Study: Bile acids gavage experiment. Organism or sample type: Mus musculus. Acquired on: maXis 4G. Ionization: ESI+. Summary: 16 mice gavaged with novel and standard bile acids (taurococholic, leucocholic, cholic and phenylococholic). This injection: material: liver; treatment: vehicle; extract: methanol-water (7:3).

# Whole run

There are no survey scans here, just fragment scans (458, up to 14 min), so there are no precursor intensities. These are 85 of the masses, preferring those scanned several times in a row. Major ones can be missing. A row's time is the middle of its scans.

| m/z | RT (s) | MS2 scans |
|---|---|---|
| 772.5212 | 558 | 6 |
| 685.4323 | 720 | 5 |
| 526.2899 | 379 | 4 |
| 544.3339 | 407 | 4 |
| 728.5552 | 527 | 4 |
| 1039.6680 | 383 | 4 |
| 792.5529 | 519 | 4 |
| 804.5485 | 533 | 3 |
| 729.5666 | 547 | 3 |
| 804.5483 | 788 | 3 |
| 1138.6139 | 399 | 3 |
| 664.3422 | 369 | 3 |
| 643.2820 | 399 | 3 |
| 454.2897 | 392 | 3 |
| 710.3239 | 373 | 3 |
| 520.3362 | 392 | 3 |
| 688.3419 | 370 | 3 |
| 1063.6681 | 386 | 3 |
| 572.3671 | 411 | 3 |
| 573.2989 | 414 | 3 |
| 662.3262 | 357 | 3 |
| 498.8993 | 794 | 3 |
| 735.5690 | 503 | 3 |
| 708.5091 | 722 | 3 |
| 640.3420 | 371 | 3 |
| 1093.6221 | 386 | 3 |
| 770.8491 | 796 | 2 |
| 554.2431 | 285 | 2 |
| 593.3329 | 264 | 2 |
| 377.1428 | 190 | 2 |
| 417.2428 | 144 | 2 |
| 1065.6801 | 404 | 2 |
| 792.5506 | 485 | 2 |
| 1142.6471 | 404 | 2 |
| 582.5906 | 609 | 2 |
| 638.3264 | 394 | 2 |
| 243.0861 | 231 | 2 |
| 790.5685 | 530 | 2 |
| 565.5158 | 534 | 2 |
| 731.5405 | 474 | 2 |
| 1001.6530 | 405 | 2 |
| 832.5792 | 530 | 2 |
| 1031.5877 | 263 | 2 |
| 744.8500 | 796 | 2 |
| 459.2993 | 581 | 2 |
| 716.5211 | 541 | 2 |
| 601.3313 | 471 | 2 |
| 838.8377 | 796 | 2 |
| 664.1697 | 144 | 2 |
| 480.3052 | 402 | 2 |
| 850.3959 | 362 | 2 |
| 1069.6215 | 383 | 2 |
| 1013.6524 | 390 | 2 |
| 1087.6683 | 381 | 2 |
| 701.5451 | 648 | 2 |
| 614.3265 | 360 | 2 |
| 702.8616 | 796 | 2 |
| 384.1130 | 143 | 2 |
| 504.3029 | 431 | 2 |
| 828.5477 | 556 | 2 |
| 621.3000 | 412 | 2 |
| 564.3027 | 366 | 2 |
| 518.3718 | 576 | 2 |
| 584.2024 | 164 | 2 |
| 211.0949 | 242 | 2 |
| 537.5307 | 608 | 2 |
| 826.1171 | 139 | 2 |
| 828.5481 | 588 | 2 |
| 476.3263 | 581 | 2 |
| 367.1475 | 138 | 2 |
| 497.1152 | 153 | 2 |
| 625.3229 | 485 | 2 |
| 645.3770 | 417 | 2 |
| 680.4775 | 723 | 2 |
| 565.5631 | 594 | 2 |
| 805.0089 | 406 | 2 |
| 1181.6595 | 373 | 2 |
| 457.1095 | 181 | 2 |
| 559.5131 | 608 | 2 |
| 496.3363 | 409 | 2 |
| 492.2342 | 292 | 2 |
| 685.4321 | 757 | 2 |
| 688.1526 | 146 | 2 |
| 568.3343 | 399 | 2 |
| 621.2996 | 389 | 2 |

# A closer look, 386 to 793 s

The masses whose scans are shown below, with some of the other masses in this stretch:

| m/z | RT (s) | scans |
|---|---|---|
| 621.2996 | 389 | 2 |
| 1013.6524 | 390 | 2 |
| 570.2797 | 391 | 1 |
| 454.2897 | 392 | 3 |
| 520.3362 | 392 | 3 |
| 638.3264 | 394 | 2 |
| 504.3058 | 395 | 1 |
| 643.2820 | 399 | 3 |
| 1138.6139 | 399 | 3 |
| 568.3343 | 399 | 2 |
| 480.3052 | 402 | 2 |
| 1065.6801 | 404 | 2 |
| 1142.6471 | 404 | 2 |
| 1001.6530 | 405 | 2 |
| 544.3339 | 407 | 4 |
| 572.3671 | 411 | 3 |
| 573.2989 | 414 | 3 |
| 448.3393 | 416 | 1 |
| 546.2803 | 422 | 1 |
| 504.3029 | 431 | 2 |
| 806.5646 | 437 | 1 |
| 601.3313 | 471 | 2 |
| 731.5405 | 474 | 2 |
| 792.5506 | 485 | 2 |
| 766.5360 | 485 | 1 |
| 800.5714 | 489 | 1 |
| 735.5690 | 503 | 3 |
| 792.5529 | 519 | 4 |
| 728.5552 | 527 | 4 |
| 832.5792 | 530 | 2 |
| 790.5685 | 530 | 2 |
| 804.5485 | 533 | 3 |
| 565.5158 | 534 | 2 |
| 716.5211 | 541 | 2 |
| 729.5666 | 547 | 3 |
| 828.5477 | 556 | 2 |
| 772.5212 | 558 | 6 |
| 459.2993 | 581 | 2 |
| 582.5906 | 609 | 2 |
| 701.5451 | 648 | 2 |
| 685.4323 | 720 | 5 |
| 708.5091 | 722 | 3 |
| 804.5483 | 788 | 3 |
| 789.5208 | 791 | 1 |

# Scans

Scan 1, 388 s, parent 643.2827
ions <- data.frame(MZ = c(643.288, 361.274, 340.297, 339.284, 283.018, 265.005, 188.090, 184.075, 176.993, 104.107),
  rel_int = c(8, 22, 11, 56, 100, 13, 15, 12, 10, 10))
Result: A weak lead: LPI 20:4, C29H49O12P, [M+Na]+. This scan alone may not settle the call. (p = 0.70).
Fragment ions: m/z 176.993 C3H7NaO5P+; m/z 283.018 C6H13NaO9P+; m/z 643.288 C29H49NaO12P+ (precursor)

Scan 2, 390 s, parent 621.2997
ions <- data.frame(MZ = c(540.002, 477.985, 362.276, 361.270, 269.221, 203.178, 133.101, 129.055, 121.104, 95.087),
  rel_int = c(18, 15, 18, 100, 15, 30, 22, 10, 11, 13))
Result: Composition C29H50O12P+; not identified further. This scan alone may not settle the call.

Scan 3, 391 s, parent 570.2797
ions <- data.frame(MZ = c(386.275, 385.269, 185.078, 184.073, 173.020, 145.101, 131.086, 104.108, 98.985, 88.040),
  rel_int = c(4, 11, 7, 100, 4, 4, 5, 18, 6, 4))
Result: C28H45NO9P+; most likely C28H44NO9P as [M+H]+. No structure assigned. (p = 0.94). Class: Glycerophospholipids.
Fragment ions: m/z 88.040 C3H6NO2+; m/z 98.985 H4O4P+; m/z 104.108 C5H14NO+; m/z 131.086 C10H11+

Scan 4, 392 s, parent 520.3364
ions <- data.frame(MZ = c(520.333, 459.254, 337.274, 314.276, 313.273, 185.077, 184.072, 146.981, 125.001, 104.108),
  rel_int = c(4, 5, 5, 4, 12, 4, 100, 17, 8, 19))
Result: Composition C26H51NO7P+; not identified further. This scan alone may not settle the call.

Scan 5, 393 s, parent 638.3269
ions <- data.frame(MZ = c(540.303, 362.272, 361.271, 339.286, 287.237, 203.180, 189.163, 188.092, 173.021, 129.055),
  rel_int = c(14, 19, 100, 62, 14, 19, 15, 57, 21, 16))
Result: Ion formula probably C29H53NO12P+. This scan alone may not settle the call.

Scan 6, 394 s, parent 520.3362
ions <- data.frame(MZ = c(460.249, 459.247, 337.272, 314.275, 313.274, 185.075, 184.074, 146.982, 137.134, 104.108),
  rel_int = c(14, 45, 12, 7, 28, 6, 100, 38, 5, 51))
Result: Composition C26H51NO7P+; not identified further. This scan alone may not settle the call.

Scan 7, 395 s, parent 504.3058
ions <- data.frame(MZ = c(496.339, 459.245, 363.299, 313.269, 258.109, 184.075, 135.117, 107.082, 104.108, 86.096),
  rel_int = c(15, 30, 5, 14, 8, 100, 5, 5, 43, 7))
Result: LPC 17:3, C25H46NO7P, [M+H]+; lysophosphatidylcholine by its class-specific fragments. Double-bond position and branching are not determined.
Fragment ions: m/z 86.096 C5H12N+; m/z 104.108 C5H14NO+; m/z 135.117 C10H15+; m/z 258.109 C8H21NO6P+

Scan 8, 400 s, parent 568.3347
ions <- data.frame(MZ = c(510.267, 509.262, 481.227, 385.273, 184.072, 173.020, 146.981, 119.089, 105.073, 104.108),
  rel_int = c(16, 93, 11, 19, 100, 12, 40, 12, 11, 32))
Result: Ion formula probably C28H52NNaO7P+.

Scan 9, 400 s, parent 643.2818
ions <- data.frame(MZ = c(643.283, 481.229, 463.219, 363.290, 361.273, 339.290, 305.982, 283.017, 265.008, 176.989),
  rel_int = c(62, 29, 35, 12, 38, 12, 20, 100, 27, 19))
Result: A weak lead: LPI 20:4, C29H49O12P, [M+Na]+. (p = 0.61).
Fragment ions: m/z 265.008 C6H11NaO8P+; m/z 339.290 C21H39O3+; m/z 363.290 C23H39O3+; m/z 643.283 C29H49NaO12P+ (precursor)

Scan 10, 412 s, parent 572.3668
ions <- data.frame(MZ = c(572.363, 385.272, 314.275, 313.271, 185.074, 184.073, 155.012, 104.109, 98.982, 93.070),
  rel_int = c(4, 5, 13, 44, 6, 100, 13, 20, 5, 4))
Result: Composition C30H55NO7P+; not identified further. (p = 1.00). Class: Glycerophospholipids.
Fragment ions: m/z 93.070 C7H9+; m/z 155.012 C3H8O5P+; m/z 385.272 C18H42O6P+

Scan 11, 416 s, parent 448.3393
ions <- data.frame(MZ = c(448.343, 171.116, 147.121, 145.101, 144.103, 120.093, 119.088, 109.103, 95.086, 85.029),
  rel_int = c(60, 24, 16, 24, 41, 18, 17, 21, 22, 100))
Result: Composition C27H46NO4+; not identified further. (p = 0.99).
Fragment ions: m/z 85.029 C4H5O2+; m/z 95.086 C7H11+; m/z 145.101 C11H13+; m/z 448.343 C27H46NO4+ (precursor)

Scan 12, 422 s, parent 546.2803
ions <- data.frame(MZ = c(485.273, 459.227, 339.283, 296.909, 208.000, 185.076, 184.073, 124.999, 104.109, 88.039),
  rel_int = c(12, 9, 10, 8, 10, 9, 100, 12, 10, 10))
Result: Ion formula probably C26H45NO9P+. (p = 0.54).
Fragment ions: m/z 88.039 C3H6NO2+; m/z 208.000 C5H7NO6P+

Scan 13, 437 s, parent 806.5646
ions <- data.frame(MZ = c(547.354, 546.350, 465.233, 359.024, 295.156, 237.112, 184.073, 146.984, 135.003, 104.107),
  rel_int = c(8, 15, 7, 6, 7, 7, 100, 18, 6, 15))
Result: Composition C46H81NO8P+; not identified further. (p = 0.96). Class: Glycerophospholipids. This scan alone may not settle the call.
Fragment ions: m/z 104.107 C5H14NO+; m/z 146.984 C4H4O4P+; m/z 237.112 C13H17O4+; m/z 295.156 C16H23O5+; m/z 546.350 C32H51O5P+•; m/z 547.354 C32H52O5P+

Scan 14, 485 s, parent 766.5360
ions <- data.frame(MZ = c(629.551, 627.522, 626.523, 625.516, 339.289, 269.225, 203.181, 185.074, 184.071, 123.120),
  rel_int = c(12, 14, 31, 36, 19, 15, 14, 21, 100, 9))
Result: Composition C43H77NO8P+; not identified further.

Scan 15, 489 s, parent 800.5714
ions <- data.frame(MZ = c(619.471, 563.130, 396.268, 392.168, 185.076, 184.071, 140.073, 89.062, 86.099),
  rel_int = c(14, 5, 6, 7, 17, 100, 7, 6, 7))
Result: Composition C44H83NO9P+; not identified further. This scan alone may not settle the call.

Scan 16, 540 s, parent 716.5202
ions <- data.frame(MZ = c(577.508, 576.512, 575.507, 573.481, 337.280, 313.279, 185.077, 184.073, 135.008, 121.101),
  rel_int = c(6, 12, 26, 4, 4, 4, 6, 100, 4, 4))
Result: Composition C39H75NO8P+; not identified further. (p = 1.00). Class: Glycerophospholipids.
Fragment ions: m/z 121.101 C9H13+; m/z 575.507 C37H67O4+

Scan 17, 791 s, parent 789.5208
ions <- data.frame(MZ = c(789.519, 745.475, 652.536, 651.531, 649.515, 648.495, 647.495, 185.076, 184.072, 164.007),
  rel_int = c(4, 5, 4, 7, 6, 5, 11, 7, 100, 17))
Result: Ion formula probably C45H75NO8P+. What was isolated is the M+1 isotope of that ion.

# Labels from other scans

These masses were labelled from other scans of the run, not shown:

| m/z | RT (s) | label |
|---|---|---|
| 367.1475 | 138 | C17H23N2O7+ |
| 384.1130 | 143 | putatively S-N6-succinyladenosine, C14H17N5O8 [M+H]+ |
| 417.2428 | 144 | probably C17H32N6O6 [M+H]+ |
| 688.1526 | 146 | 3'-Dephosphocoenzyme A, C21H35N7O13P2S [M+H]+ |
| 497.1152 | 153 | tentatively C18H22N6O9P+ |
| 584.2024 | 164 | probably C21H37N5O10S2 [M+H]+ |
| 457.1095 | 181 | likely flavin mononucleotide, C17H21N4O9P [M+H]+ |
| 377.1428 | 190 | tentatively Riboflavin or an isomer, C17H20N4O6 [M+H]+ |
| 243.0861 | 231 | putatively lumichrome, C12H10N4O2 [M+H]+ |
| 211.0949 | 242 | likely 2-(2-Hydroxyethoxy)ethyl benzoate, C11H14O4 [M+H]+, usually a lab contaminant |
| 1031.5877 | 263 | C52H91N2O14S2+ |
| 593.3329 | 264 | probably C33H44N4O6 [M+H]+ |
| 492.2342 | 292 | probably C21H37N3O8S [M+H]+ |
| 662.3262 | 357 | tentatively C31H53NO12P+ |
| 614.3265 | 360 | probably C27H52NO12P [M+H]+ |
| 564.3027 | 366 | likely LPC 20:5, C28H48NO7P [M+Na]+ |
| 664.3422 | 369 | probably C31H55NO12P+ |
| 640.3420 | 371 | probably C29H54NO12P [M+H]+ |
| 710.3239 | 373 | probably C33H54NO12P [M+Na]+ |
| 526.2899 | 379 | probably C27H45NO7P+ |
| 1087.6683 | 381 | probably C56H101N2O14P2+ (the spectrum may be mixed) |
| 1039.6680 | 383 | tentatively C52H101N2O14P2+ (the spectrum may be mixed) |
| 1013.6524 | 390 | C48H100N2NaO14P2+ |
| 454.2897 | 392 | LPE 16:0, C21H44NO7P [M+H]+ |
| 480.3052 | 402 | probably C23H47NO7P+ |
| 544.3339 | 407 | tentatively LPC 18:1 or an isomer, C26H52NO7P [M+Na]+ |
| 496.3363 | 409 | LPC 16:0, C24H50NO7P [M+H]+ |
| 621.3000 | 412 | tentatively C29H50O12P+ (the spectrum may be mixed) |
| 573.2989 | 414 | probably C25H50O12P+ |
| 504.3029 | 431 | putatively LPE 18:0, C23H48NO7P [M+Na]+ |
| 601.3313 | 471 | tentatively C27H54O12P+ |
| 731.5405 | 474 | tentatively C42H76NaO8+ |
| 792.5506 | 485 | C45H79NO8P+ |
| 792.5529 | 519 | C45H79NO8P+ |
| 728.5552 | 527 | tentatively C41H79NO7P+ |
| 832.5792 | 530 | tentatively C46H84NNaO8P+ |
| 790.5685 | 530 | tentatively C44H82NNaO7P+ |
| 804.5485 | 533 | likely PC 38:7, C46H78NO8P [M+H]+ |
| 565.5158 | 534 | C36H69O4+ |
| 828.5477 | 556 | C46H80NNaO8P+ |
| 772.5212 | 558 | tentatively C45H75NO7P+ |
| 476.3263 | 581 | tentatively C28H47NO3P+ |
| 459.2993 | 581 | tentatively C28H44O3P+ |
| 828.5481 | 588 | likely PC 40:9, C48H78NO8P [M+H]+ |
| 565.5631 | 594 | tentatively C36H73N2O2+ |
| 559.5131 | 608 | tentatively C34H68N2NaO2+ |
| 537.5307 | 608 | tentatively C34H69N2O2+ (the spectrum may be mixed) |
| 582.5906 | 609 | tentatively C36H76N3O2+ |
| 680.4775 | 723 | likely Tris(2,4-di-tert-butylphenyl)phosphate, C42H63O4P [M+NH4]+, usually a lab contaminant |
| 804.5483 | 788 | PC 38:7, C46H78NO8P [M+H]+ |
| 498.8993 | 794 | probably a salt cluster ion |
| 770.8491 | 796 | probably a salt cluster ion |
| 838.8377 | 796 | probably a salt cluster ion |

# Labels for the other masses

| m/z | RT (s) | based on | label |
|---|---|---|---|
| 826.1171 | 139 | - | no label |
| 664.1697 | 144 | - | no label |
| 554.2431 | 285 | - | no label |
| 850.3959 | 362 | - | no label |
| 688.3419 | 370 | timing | probably [M+H]+ of the molecule that gives 710.3239 (C33H54NO12P) |
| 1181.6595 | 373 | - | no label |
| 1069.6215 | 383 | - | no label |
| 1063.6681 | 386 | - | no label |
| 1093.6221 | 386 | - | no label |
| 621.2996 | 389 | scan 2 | probably C29H50O12P+ |
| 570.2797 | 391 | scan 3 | probably C28H44NO9P [M+H]+ |
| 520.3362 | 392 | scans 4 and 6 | probably C26H51NO7P+ |
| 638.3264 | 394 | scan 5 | tentatively C29H53NO12P+ |
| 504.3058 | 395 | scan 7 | LPC 17:3, C25H46NO7P [M+H]+ |
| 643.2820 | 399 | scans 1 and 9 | tentatively LPI 20:4, C29H49O12P [M+Na]+ |
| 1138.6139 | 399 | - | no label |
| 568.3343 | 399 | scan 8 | tentatively C28H52NNaO7P+ |
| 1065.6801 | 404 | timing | probably [2M+Na]+ of the molecule that gives 544.3339 (tentatively LPC 18:1 or an isomer) |
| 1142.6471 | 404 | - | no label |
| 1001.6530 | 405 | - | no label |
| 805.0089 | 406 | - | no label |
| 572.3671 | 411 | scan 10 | C30H55NO7P+ |
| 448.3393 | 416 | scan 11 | C27H46NO4+ |
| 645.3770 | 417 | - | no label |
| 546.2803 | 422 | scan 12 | tentatively C26H45NO9P+ |
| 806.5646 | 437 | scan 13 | probably C46H81NO8P+ |
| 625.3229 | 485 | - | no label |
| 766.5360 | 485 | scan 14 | probably C43H77NO8P+ |
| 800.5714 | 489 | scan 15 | probably C44H83NO9P+ |
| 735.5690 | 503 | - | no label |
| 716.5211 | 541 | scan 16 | C39H75NO8P+ |
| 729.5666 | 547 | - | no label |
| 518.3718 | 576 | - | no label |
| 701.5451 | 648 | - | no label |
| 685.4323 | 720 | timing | probably [M+Na]+ of the molecule that gives 680.4775 (likely Tris(2,4-di-tert-butylphenyl)phosphate), usually a lab contaminant |
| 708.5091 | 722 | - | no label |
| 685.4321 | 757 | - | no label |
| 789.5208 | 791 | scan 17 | perhaps an isotope peak of C45H75NO8P+ |
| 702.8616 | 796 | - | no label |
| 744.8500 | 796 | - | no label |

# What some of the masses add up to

- At 373 s, 2 masses probably come from one molecule, C33H54NO12P: 710.3239 [M+Na]+ and 688.3419 [M+H]+.
- At 407 s, 2 masses probably come from one molecule, tentatively LPC 18:1 or an isomer (C26H52NO7P): 544.3339 [M+Na]+ and 1065.6801 [2M+Na]+.
- At 723 s, 2 masses probably come from one molecule, likely Tris(2,4-di-tert-butylphenyl)phosphate (C42H63O4P), usually a lab contaminant: 680.4775 [M+NH4]+ and 685.4323 [M+Na]+.